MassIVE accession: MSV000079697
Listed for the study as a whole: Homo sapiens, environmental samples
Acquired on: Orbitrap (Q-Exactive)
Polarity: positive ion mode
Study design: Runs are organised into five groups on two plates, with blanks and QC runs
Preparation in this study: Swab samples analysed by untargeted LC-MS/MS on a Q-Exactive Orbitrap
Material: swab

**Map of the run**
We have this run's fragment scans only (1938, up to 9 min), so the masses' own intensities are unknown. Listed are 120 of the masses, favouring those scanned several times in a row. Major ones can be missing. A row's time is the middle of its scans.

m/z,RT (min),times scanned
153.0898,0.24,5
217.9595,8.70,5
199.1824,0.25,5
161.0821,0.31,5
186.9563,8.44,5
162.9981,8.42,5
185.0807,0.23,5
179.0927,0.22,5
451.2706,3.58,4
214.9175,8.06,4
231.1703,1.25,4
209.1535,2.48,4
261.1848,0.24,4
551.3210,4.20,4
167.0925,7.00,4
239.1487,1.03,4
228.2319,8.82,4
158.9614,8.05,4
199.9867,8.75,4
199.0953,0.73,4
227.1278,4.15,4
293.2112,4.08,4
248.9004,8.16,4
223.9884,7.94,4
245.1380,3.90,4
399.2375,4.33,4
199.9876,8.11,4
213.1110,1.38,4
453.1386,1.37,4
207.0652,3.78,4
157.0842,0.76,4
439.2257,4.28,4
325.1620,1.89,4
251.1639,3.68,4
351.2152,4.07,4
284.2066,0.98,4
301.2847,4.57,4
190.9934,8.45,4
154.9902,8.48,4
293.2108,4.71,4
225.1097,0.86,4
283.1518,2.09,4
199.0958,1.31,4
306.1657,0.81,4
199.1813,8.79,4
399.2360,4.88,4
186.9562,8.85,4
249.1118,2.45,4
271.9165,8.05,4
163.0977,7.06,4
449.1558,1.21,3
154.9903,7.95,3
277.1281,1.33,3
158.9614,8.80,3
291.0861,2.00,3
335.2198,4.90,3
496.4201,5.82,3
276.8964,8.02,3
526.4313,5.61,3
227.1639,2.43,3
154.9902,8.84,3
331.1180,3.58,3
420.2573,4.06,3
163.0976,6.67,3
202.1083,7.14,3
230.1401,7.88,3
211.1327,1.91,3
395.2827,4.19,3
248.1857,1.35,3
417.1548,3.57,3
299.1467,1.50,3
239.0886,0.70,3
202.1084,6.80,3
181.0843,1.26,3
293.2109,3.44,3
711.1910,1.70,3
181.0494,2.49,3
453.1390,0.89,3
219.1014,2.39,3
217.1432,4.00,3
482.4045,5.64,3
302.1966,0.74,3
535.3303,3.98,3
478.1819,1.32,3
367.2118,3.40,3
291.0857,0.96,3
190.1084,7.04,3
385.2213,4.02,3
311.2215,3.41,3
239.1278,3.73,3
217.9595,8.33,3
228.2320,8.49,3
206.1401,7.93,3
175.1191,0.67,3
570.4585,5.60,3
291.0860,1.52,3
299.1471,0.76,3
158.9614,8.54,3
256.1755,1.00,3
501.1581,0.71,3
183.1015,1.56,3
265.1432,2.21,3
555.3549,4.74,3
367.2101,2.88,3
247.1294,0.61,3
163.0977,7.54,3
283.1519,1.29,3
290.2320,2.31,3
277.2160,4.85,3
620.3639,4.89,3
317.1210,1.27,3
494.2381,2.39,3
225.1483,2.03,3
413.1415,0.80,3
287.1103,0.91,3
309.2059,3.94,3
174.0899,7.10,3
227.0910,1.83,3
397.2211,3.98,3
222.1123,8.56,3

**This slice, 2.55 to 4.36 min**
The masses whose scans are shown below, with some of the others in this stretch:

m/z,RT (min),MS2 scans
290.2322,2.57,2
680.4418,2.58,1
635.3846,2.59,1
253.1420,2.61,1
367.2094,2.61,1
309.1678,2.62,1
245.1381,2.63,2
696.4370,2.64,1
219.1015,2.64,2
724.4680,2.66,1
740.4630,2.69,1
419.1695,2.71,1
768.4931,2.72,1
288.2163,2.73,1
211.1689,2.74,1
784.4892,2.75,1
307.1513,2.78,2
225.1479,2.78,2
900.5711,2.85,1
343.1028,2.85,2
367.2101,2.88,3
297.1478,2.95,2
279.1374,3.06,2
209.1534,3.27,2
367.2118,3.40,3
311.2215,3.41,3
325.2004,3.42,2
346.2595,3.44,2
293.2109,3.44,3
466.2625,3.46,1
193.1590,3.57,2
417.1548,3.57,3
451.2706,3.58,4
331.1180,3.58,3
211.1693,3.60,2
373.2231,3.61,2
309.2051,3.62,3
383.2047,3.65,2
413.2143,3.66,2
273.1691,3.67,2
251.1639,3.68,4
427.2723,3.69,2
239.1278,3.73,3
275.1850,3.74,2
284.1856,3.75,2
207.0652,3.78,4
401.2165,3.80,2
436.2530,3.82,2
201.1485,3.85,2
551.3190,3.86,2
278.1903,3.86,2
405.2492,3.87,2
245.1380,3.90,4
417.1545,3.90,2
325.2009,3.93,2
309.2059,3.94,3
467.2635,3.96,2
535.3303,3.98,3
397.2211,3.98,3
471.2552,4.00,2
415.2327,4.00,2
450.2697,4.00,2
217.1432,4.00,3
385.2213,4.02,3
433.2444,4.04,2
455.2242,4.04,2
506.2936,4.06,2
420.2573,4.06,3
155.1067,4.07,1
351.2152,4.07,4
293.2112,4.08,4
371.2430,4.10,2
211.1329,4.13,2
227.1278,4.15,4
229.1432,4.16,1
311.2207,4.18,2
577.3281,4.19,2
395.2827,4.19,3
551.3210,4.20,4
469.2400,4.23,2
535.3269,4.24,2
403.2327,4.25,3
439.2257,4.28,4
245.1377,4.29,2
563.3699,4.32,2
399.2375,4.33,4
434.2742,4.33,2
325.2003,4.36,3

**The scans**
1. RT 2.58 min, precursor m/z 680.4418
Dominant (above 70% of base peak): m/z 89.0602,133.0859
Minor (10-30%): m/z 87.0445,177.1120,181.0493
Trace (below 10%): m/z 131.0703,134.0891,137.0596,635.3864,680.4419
Likely formula C30H62O15 ([M+NH4]+, ion C30H66NO15+). Class: Organooxygen compounds.
Possible structures for C30H62O15 [M+NH4]+ (probability):
  CCOCCOCCOCCOCCOCCOCCOCCOCCOCCOCCOCCOCCOCCOCCO: 0.43
  OCCOCCOCCOCCOCCOCCOCCCCOCCOCCOCCOCCOCCOCCOCCO: 0.17
  not listed: 0.40
Peak formulas, by exact mass:
  680.4419 = precursor
  635.3864 = C28H59O15+ (C2H7N lost)
  181.0493 = C9H9O4+
  177.1120 = C8H17O4+
  137.0596 = C8H9O2+
  133.0859 = C6H13O3+
  131.0703 = C6H11O3+
  89.0602 = C4H9O2+
  87.0445 = C4H7O2+

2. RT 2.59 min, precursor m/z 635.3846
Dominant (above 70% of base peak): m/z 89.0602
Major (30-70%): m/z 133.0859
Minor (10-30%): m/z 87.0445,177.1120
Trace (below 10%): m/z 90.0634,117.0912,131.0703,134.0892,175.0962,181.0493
Likely HO-PEG14-OH, OCCOCCOCCOCCOCCOCCOCCOCCOCCOCCOCCOCCOCCOCCO (C28H58O15, [M+H]+). Class: Organooxygen compounds.
Possible structures for C28H58O15 [M+H]+ (probability):
  HO-PEG14-OH, OCCOCCOCCOCCOCCOCCOCCOCCOCCOCCOCCOCCOCCOCCO: 0.83
  not listed: 0.17
Peak formulas, by exact mass:
  181.0493 = C9H9O4+
  177.1120 = C8H17O4+ from *CCOCCOCCOCCO
  133.0859 = C6H13O3+ from *CCOCCOCCO
  89.0602 = C4H9O2+ from *CCOCCO
  87.0445 = C4H7O2+

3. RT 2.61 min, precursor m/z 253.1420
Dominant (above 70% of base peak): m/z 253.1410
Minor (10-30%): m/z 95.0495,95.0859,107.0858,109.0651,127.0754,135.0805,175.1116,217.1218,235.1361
The ion at 127.0754 would be the monomer if this is a proton-bound dimer. Losses from the precursor: 2 H2O to 217.1218. Fragments with one fitting formula: 135.0805 C9H11O+, 127.0754 C7H11O2+, 109.0651 C7H9O+, 107.0858 C8H11+, 95.0859 C7H11+, 95.0495 C6H7O+.

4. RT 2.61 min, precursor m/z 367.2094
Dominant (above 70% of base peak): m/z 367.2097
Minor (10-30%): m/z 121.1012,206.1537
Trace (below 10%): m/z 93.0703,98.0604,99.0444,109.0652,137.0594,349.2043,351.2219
Best ion formula, uncertain: C18H32NaO6+. This scan alone may not settle the call.

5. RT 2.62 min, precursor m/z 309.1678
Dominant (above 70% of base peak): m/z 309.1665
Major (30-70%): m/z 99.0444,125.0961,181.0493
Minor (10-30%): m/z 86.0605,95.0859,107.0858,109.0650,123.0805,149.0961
Best ion formula, uncertain: C15H26NaO5+. Possibly formed in the source.
Peak formulas, by exact mass:
  309.1665 = precursor
  149.0961 = C10H13O+
  109.0650 = C7H9O+
  107.0858 = C8H11+
  99.0444 = C5H7O2+
  95.0859 = C7H11+

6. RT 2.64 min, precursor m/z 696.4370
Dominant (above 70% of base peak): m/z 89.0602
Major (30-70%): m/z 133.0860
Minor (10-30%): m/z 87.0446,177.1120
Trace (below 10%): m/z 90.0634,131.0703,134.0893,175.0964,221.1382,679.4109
Likely HO-PEG15-OH, OCCOCCOCCOCCOCCOCCOCCOCCOCCOCCOCCOCCOCCOCCOCCO (C30H62O16, [M+NH4]+). Class: Organooxygen compounds.
Possible structures for C30H62O16 [M+NH4]+ (probability):
  HO-PEG15-OH, OCCOCCOCCOCCOCCOCCOCCOCCOCCOCCOCCOCCOCCOCCOCCO: 0.89
  not listed: 0.11
Peak formulas, by exact mass:
  177.1120 = C8H17O4+ from *CCOCCOCCOCCO
  133.0860 = C6H13O3+ from *CCOCCOCCO
  131.0703 = C6H11O3+
  89.0602 = C4H9O2+ from *CCOCCO
  87.0446 = C4H7O2+

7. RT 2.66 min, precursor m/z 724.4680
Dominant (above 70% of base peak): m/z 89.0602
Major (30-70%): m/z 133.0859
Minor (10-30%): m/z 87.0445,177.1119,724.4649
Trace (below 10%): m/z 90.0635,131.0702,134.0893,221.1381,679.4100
Best ion formula, uncertain: C32H70NO16+.
Possible structures for C32H66O16 [M+NH4]+ (probability):
  OCCOCCOCCOCCOCCOCCOCCOCCCCOCCOCCOCCOCCOCCOCCOCCO (in silico): 0.11
  CCOCCOCCOCCOCCOCCOCCOCCOCCOCCOCCOCCOCCOCCOCCOCCO: 0.04
  not listed: 0.85
Peak formulas, by exact mass:
  724.4649 = precursor
  679.4100 = C30H63O16+ (C2H7N lost)
  177.1119 = C8H17O4+
  133.0859 = C6H13O3+
  131.0702 = C6H11O3+
  89.0602 = C4H9O2+
  87.0445 = C4H7O2+

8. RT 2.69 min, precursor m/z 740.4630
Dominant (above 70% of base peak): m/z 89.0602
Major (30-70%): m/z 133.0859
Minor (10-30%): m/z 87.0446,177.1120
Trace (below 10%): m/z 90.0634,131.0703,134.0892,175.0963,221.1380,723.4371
Likely HO-PEG16-OH, OCCOCCOCCOCCOCCOCCOCCOCCOCCOCCOCCOCCOCCOCCOCCOCCO (C32H66O17, [M+NH4]+).
Possible structures for C32H66O17 [M+NH4]+ (probability):
  HO-PEG16-OH, OCCOCCOCCOCCOCCOCCOCCOCCOCCOCCOCCOCCOCCOCCOCCOCCO: 0.84
  not listed: 0.16
Peak formulas, by exact mass:
  177.1120 = C8H17O4+ from *CCOCCOCCOCCO
  133.0859 = C6H13O3+ from *CCOCCOCCO
  131.0703 = C6H11O3+
  89.0602 = C4H9O2+ from *CCOCCO
  87.0446 = C4H7O2+

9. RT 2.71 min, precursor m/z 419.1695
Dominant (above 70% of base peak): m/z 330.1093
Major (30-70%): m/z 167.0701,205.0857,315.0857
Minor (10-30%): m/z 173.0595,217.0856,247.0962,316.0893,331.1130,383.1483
Likely syringaresinol, COc1cc(C2OCC3C(c4cc(OC)c(O)c(OC)c4)OCC23)cc(OC)c1O or a close isomer (C22H26O8, [M+H]+).
Possible structures for C22H26O8 [M+H]+ (probability):
  syringaresinol, COc1cc(C2OCC3C(c4cc(OC)c(O)c(OC)c4)OCC23)cc(OC)c1O: 0.44
  not listed: 0.56
Peak formulas, by exact mass:
  383.1483 = C22H23O6+ (2 H2O lost)
  330.1093 = C18H18O6+•
  315.0857 = C17H15O6+ (C5H12O2 lost)
  247.0962 = C14H15O4+ (C8H12O4 lost)
  217.0856 = C13H13O3+
  205.0857 = C12H13O3+
  173.0595 = C11H9O2+
  167.0701 = C9H11O3+

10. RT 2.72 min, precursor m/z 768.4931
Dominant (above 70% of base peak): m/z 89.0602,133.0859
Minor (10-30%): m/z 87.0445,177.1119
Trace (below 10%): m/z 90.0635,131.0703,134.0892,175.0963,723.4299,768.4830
Likely formula C34H70O17 ([M+NH4]+, ion C34H74NO17+).
Possible structures for C34H70O17 [M+NH4]+ (probability):
  CCC(CO)(COCCOCCOCCOCCOCCOCCOCCO)COCCOCCOCCOCCOCCOCCOCCO (in silico): 0.07
  CCC(COCCOCCOCCOCCO)(COCCOCCOCCOCCOCCO)COCCOCCOCCOCCOCCO (in silico): 0.04
  not listed: 0.89
Peak formulas, by exact mass:
  177.1119 = C8H17O4+
  133.0859 = C6H13O3+
  131.0703 = C6H11O3+
  89.0602 = C4H9O2+
  87.0445 = C4H7O2+

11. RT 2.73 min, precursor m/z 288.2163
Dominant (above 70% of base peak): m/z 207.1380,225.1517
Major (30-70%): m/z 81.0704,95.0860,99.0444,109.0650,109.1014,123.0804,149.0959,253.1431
Likely formula C15H26O4 ([M+NH4]+, ion C15H30NO4+).

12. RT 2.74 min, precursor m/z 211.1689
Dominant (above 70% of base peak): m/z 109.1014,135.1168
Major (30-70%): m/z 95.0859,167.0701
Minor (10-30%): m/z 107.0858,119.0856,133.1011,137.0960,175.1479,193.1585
Likely formula C13H22O2 ([M+H]+, ion C13H23O2+).
Peak formulas, by exact mass:
  193.1585 = C13H21O+ (H2O lost)
  175.1479 = C13H19+ (2 H2O lost)
  137.0960 = C9H13O+ (C4H10O lost)
  135.1168 = C10H15+ (C3H8O2 lost)
  133.1011 = C10H13+
  109.1014 = C8H13+ (C5H10O2 lost)
  107.0858 = C8H11+ (C5H12O2 lost)
  95.0859 = C7H11+ (C6H12O2 lost)

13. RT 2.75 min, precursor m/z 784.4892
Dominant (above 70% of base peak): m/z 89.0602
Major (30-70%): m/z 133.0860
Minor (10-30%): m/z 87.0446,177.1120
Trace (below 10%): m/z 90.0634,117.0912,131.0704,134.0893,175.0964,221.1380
Likely HO-PEG17-OH, OCCOCCOCCOCCOCCOCCOCCOCCOCCOCCOCCOCCOCCOCCOCCOCCOCCO (C34H70O18, [M+NH4]+). Class: Organooxygen compounds.
Possible structures for C34H70O18 [M+NH4]+ (probability):
  HO-PEG17-OH, OCCOCCOCCOCCOCCOCCOCCOCCOCCOCCOCCOCCOCCOCCOCCOCCOCCO: 0.87
  not listed: 0.13
Peak formulas, by exact mass:
  177.1120 = C8H17O4+ from *CCOCCOCCOCCO
  133.0860 = C6H13O3+ from *CCOCCOCCO
  131.0704 = C6H11O3+
  89.0602 = C4H9O2+ from *CCOCCO
  87.0446 = C4H7O2+

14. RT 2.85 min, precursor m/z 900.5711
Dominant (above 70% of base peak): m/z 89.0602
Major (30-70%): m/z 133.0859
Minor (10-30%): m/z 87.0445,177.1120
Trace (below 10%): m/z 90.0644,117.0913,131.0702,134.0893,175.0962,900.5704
Best ion formula, uncertain: C40H86NO20+.
Peak formulas, by exact mass:
  900.5704 = precursor
  177.1120 = C8H17O4+
  133.0859 = C6H13O3+
  131.0702 = C6H11O3+
  89.0602 = C4H9O2+
  87.0445 = C4H7O2+

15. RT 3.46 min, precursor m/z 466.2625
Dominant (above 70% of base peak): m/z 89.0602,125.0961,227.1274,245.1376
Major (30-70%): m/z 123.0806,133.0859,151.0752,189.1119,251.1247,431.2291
Fragments with one fitting formula: 133.0859 C6H13O3+, 89.0602 C4H9O2+. Possible markers: 133.0859 (polyethylene glycol unit), 89.0602 (polyethylene glycol unit).

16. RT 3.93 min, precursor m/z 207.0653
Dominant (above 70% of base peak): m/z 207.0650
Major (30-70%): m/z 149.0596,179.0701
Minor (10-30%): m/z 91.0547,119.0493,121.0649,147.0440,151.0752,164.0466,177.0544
The ion is C11H11O4+.
Peak formulas, by exact mass:
  207.0650 = precursor
  179.0701 = C10H11O3+ (CO lost)
  177.0544 = C10H9O3+ (CH2O lost)
  164.0466 = C9H8O3+•
  151.0752 = C9H11O2+ (C2O2 lost)
  149.0596 = C9H9O2+ (C2H2O2 lost)
  147.0440 = C9H7O2+ (C2H4O2 lost)
  121.0649 = C8H9O+ (C3H2O3 lost)
  119.0493 = C8H7O+ (C3H4O3 lost)
  91.0547 = C7H7+ (C4H4O4 lost)

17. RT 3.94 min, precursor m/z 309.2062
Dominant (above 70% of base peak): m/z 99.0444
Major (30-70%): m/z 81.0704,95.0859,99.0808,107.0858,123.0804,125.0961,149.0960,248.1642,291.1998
The ion is C18H29O4+.
Peak formulas, by exact mass:
  149.0960 = C10H13O+ (C8H16O3 lost)
  107.0858 = C8H11+
  99.0808 = C6H11O+
  99.0444 = C5H7O2+
  95.0859 = C7H11+
  81.0704 = C6H9+

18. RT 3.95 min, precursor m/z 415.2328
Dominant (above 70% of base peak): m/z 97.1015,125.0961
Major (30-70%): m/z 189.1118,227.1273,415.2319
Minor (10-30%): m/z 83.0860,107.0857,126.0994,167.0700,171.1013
The ion is C21H35O8+.
Peak formulas, by exact mass:
  415.2319 = precursor
  227.1273 = C12H19O4+ (C9H16O4 lost)
  189.1118 = C9H17O4+
  171.1013 = C9H15O3+
  167.0700 = C9H11O3+
  107.0857 = C8H11+
  97.1015 = C7H13+
  83.0860 = C6H11+

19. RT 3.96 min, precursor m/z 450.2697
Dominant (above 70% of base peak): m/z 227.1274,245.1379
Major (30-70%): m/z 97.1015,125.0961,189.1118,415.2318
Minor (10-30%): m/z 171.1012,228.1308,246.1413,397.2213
Best ion formula, uncertain: C21H40NO9+.
Peak formulas, by exact mass:
  415.2318 = C21H35O8+ (H2O + NH3 lost)
  397.2213 = C21H33O7+ (2 H2O + NH3 lost)
  245.1379 = C12H21O5+
  227.1274 = C12H19O4+
  189.1118 = C9H17O4+
  171.1012 = C9H15O3+
  97.1015 = C7H13+

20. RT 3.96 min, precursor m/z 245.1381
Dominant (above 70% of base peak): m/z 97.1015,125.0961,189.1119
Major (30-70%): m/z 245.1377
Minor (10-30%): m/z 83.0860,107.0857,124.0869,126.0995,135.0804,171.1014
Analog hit: Diethyl 2-methyl-3-oxosuccinate | CCOC(=O)C(=O)C(C)C(=O)OCC | [M+H]+ | delta +42.0470 | +C3H6. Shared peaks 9, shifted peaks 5. So [M+H]+ of C12H20O5. The formula is firmer than the structure.
Peak formulas, by exact mass:
  245.1377 = precursor
  189.1119 = C9H17O4+ (C3H4O lost)
  171.1014 = C9H15O3+ (C3H6O2 lost)
  135.0804 = C9H11O+
  107.0857 = C8H11+ (C4H10O5 lost)
  97.1015 = C7H13+ (C5H8O5 lost)
  83.0860 = C6H11+ (C6H10O5 lost)

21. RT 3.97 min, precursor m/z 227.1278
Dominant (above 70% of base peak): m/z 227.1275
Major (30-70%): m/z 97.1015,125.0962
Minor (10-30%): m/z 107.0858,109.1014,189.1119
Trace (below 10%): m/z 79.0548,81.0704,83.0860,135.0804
The ion is C12H19O4+. Possibly formed in the source.
Peak formulas, by exact mass:
  227.1275 = precursor
  189.1119 = C9H17O4+ (C3H2 lost)
  135.0804 = C9H11O+ (C3H8O3 lost)
  109.1014 = C8H13+ (C4H6O4 lost)
  107.0858 = C8H11+ (C4H8O4 lost)
  97.1015 = C7H13+ (C5H6O4 lost)
  83.0860 = C6H11+ (C6H8O4 lost)
  81.0704 = C6H9+ (C6H10O4 lost)
  79.0548 = C6H7+ (C6H12O4 lost)

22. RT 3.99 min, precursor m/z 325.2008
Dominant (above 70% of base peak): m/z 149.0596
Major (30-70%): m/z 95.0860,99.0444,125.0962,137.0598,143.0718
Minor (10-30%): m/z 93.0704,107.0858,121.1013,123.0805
The ion is C18H29O5+.
Peak formulas, by exact mass:
  149.0596 = C9H9O2+ (C9H20O3 lost)
  137.0598 = C8H9O2+ (C10H20O3 lost)
  121.1013 = C9H13+
  107.0858 = C8H11+
  99.0444 = C5H7O2+
  95.0860 = C7H11+
  93.0704 = C7H9+

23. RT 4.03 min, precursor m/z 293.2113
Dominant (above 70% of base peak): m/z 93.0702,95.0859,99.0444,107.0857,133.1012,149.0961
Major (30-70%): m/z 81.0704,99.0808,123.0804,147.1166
The ion is C18H29O3+.
Peak formulas, by exact mass:
  149.0961 = C10H13O+ (C8H16O2 lost)
  147.1166 = C11H15+ (C7H14O3 lost)
  133.1012 = C10H13+ (C8H16O3 lost)
  107.0857 = C8H11+ (C10H18O3 lost)
  99.0808 = C6H11O+ (C12H18O2 lost)
  99.0444 = C5H7O2+ (C13H22O lost)
  95.0859 = C7H11+ (C11H18O3 lost)
  93.0702 = C7H9+
  81.0704 = C6H9+

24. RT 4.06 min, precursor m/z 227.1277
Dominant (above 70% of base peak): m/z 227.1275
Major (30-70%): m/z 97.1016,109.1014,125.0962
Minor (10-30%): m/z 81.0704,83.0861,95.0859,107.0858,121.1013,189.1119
The ion is C12H19O4+. Possibly formed in the source.
Peak formulas, by exact mass:
  227.1275 = precursor
  189.1119 = C9H17O4+ (C3H2 lost)
  121.1013 = C9H13+ (C3H6O4 lost)
  109.1014 = C8H13+ (C4H6O4 lost)
  107.0858 = C8H11+ (C4H8O4 lost)
  97.1016 = C7H13+ (C5H6O4 lost)
  95.0859 = C7H11+ (C5H8O4 lost)
  83.0861 = C6H11+ (C6H8O4 lost)
  81.0704 = C6H9+ (C6H10O4 lost)

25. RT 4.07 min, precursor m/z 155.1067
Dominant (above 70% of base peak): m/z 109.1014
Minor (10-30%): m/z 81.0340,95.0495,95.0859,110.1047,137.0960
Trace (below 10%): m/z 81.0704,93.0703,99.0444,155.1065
The ion is C9H15O2+.
Peak formulas, by exact mass:
  155.1065 = precursor
  137.0960 = C9H13O+ (H2O lost)
  109.1014 = C8H13+ (CH2O2 lost)
  99.0444 = C5H7O2+ (C4H8 lost)
  95.0859 = C7H11+ (C2H4O2 lost)
  95.0495 = C6H7O+ (C3H8O lost)
  93.0703 = C7H9+ (C2H6O2 lost)
  81.0704 = C6H9+ (C3H6O2 lost)
  81.0340 = C5H5O+ (C4H10O lost)

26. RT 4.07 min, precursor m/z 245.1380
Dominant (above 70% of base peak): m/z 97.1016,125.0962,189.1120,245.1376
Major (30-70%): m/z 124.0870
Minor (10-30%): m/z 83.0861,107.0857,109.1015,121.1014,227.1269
The ion is C12H21O5+.
Peak formulas, by exact mass:
  245.1376 = precursor
  189.1120 = C9H17O4+ (C3H4O lost)
  121.1014 = C9H13+ (C3H8O5 lost)
  109.1015 = C8H13+ (C4H8O5 lost)
  107.0857 = C8H11+ (C4H10O5 lost)
  97.1016 = C7H13+ (C5H8O5 lost)
  83.0861 = C6H11+ (C6H10O5 lost)

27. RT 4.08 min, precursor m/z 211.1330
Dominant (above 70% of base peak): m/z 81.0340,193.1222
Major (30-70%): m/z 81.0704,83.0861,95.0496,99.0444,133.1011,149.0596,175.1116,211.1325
The ion is C12H19O3+.
Peak formulas, by exact mass:
  211.1325 = precursor
  193.1222 = C12H17O2+ (H2O lost)
  175.1116 = C12H15O+ (2 H2O lost)
  149.0596 = C9H9O2+
  133.1011 = C10H13+ (C2H6O3 lost)
  99.0444 = C5H7O2+ (C7H12O lost)
  95.0496 = C6H7O+ (C6H12O2 lost)
  83.0861 = C6H11+ (C6H8O3 lost)
  81.0704 = C6H9+ (C6H10O3 lost)
  81.0340 = C5H5O+ (C7H14O2 lost)

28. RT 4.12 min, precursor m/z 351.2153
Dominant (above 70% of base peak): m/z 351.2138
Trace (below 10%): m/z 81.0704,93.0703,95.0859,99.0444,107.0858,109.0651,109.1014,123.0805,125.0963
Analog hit: FA 18:3;O2 | [M+H-H2O]+ | delta +58.0055 | +C2H2O2. 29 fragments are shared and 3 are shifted. Ion formula C20H31O5+. The link is tentative.
Peak formulas, by exact mass:
  351.2138 = precursor
  109.1014 = C8H13+
  109.0651 = C7H9O+
  107.0858 = C8H11+
  95.0859 = C7H11+
  93.0703 = C7H9+
  81.0704 = C6H9+

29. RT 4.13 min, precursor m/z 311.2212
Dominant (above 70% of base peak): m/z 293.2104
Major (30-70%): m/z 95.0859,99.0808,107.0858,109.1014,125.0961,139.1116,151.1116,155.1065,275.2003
The ion is C18H31O4+.
Peak formulas, by exact mass:
  293.2104 = C18H29O3+ (H2O lost)
  275.2003 = C18H27O2+ (2 H2O lost)
  155.1065 = C9H15O2+ (C9H16O2 lost)
  151.1116 = C10H15O+ (C8H16O3 lost)
  139.1116 = C9H15O+ (C9H16O3 lost)
  109.1014 = C8H13+
  107.0858 = C8H11+
  99.0808 = C6H11O+
  95.0859 = C7H11+

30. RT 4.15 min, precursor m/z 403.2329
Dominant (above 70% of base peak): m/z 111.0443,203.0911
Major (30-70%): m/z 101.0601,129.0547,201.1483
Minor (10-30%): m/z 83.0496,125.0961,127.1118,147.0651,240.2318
Best ion formula, uncertain: C20H35O8+.
Peak formulas, by exact mass:
  203.0911 = C9H15O5+
  201.1483 = C11H21O3+
  147.0651 = C6H11O4+
  129.0547 = C6H9O3+
  127.1118 = C8H15O+
  111.0443 = C6H7O2+
  101.0601 = C5H9O2+
  83.0496 = C5H7O+

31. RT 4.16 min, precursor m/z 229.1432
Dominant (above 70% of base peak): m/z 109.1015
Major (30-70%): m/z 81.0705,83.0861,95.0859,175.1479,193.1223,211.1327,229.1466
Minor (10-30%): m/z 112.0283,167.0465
The ion is C12H21O4+.
Peak formulas, by exact mass:
  211.1327 = C12H19O3+ (H2O lost)
  193.1223 = C12H17O2+ (2 H2O lost)
  109.1015 = C8H13+ (C4H8O4 lost)
  95.0859 = C7H11+ (C5H10O4 lost)
  83.0861 = C6H11+ (C6H10O4 lost)
  81.0705 = C6H9+ (C6H12O4 lost)

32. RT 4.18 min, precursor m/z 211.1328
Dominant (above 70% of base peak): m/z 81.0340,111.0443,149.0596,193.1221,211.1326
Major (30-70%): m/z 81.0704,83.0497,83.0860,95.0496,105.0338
The ion is C12H19O3+.
Peak formulas, by exact mass:
  211.1326 = precursor
  193.1221 = C12H17O2+ (H2O lost)
  149.0596 = C9H9O2+
  111.0443 = C6H7O2+ (C6H12O lost)
  105.0338 = C7H5O+
  95.0496 = C6H7O+ (C6H12O2 lost)
  83.0860 = C6H11+ (C6H8O3 lost)
  83.0497 = C5H7O+ (C7H12O2 lost)
  81.0704 = C6H9+ (C6H10O3 lost)
  81.0340 = C5H5O+ (C7H14O2 lost)

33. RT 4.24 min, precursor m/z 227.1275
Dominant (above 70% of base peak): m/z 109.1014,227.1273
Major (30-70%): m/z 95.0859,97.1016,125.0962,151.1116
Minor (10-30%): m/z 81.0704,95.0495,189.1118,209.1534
The ion is C12H19O4+.
Peak formulas, by exact mass:
  227.1273 = precursor
  189.1118 = C9H17O4+ (C3H2 lost)
  151.1116 = C10H15O+ (C2H4O3 lost)
  109.1014 = C8H13+ (C4H6O4 lost)
  97.1016 = C7H13+ (C5H6O4 lost)
  95.0859 = C7H11+ (C5H8O4 lost)
  95.0495 = C6H7O+ (C6H12O3 lost)
  81.0704 = C6H9+ (C6H10O4 lost)

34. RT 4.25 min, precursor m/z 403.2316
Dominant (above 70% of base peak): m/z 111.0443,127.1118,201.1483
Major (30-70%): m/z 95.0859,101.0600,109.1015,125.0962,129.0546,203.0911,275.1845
Likely formula C20H34O8 ([M+H]+, ion C20H35O8+).
Peak formulas, by exact mass:
  275.1845 = C14H27O5+ (C6H8O3 lost)
  203.0911 = C9H15O5+
  201.1483 = C11H21O3+
  129.0546 = C6H9O3+
  127.1118 = C8H15O+
  111.0443 = C6H7O2+
  109.1015 = C8H13+
  101.0600 = C5H9O2+
  95.0859 = C7H11+

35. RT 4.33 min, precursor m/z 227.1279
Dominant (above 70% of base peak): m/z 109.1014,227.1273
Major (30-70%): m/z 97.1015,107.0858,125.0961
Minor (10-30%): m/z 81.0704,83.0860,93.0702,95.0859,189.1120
The ion is C12H19O4+.
Peak formulas, by exact mass:
  227.1273 = precursor
  189.1120 = C9H17O4+ (C3H2 lost)
  109.1014 = C8H13+ (C4H6O4 lost)
  107.0858 = C8H11+ (C4H8O4 lost)
  97.1015 = C7H13+ (C5H6O4 lost)
  95.0859 = C7H11+ (C5H8O4 lost)
  93.0702 = C7H9+ (C5H10O4 lost)
  83.0860 = C6H11+ (C6H8O4 lost)
  81.0704 = C6H9+ (C6H10O4 lost)

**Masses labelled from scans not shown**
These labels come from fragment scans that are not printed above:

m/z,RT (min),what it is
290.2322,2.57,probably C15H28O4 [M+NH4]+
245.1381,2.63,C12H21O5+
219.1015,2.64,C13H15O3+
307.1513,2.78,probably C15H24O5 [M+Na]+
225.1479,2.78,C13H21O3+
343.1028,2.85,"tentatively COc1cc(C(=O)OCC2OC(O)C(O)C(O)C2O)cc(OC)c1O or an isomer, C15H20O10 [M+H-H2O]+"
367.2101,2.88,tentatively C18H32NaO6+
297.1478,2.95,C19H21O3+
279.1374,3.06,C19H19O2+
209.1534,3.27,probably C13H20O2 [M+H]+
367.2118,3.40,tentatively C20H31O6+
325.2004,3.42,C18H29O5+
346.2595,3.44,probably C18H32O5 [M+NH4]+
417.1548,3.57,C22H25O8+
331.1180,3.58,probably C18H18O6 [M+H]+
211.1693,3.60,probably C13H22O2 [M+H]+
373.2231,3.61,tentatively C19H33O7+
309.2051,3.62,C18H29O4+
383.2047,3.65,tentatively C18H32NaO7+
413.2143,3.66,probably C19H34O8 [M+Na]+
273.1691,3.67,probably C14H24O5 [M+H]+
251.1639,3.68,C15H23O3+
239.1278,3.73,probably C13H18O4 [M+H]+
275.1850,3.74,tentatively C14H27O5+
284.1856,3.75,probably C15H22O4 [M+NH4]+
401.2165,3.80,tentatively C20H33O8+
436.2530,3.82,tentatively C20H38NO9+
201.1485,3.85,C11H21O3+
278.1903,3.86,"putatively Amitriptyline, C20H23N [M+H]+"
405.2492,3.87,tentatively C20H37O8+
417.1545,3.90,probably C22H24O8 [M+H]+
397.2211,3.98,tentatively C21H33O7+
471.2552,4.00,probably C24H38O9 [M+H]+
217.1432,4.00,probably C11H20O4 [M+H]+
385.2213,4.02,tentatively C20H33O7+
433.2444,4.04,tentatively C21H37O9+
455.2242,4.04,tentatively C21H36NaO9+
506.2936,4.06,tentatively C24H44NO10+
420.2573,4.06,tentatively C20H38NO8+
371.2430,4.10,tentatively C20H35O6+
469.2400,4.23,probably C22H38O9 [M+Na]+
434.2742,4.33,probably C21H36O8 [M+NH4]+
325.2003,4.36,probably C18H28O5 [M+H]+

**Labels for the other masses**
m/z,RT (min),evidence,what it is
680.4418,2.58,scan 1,"probably C30H62O15 [M+NH4]+, in a PEG-type series, so probably a contaminant"
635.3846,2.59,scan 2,"likely HO-PEG14-OH, C28H58O15 [M+H]+, usually a lab contaminant"
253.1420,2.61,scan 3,unlabelled
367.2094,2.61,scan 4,tentatively C18H32NaO6+
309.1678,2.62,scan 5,tentatively C15H26NaO5+
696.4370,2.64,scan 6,"likely HO-PEG15-OH, C30H62O16 [M+NH4]+, usually a lab contaminant"
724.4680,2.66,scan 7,"tentatively C32H70NO16+, in a PEG-type series, so probably a contaminant"
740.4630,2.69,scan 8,"likely HO-PEG16-OH, C32H66O17 [M+NH4]+, usually a lab contaminant"
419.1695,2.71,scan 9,"likely syringaresinol or an isomer, C22H26O8 [M+H]+"
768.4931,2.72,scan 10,"probably C34H70O17 [M+NH4]+, in a PEG-type series, so probably a contaminant"
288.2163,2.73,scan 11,probably C15H26O4 [M+NH4]+
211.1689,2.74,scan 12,probably C13H22O2 [M+H]+
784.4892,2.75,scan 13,"likely HO-PEG17-OH, C34H70O18 [M+NH4]+, usually a lab contaminant"
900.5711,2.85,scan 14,"tentatively C40H86NO20+, in a PEG-type series, so probably a contaminant"
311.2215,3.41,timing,probably [M+H-H2O]+ of the molecule that gives 346.2595 (C18H32O5)
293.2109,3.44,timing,probably [M+H-2H2O]+ of the molecule that gives 346.2595 (C18H32O5)
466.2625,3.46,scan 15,unlabelled
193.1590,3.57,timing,probably [M+H-H2O]+ of the molecule that gives 211.1693 (C13H22O2)
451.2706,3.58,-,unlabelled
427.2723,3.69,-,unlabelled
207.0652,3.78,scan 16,C11H11O4+
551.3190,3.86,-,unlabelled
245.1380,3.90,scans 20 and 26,probably C12H20O5 [M+H]+
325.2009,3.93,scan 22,C18H29O5+
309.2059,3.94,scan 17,C18H29O4+
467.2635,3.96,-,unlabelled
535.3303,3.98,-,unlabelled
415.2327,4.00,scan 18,C21H35O8+
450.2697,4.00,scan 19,tentatively C21H40NO9+
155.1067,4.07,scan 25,C9H15O2+
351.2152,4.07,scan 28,C20H31O5+
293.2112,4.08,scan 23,C18H29O3+
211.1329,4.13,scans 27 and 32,C12H19O3+
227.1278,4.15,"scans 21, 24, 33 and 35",C12H19O4+
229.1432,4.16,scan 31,C12H21O4+
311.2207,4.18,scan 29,C18H31O4+
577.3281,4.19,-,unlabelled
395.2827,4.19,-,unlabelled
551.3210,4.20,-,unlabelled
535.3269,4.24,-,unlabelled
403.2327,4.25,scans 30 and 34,probably C20H34O8 [M+H]+
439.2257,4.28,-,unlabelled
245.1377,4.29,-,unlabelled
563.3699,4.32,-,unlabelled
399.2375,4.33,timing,probably [M+H-H2O]+ of the molecule that gives 434.2742 (C21H36O8)

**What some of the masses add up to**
- At 3.44 min, 3 masses probably come from one molecule, C18H32O5: 346.2595 [M+NH4]+, 311.2215 [M+H-H2O]+ and 293.2109 [M+H-2H2O]+.
- At 3.60 min, 2 masses probably come from one molecule, C13H22O2: 211.1693 [M+H]+ and 193.1590 [M+H-H2O]+.
- At 4.33 min, 2 masses probably come from one molecule, C21H36O8: 434.2742 [M+NH4]+ and 399.2375 [M+H-H2O]+.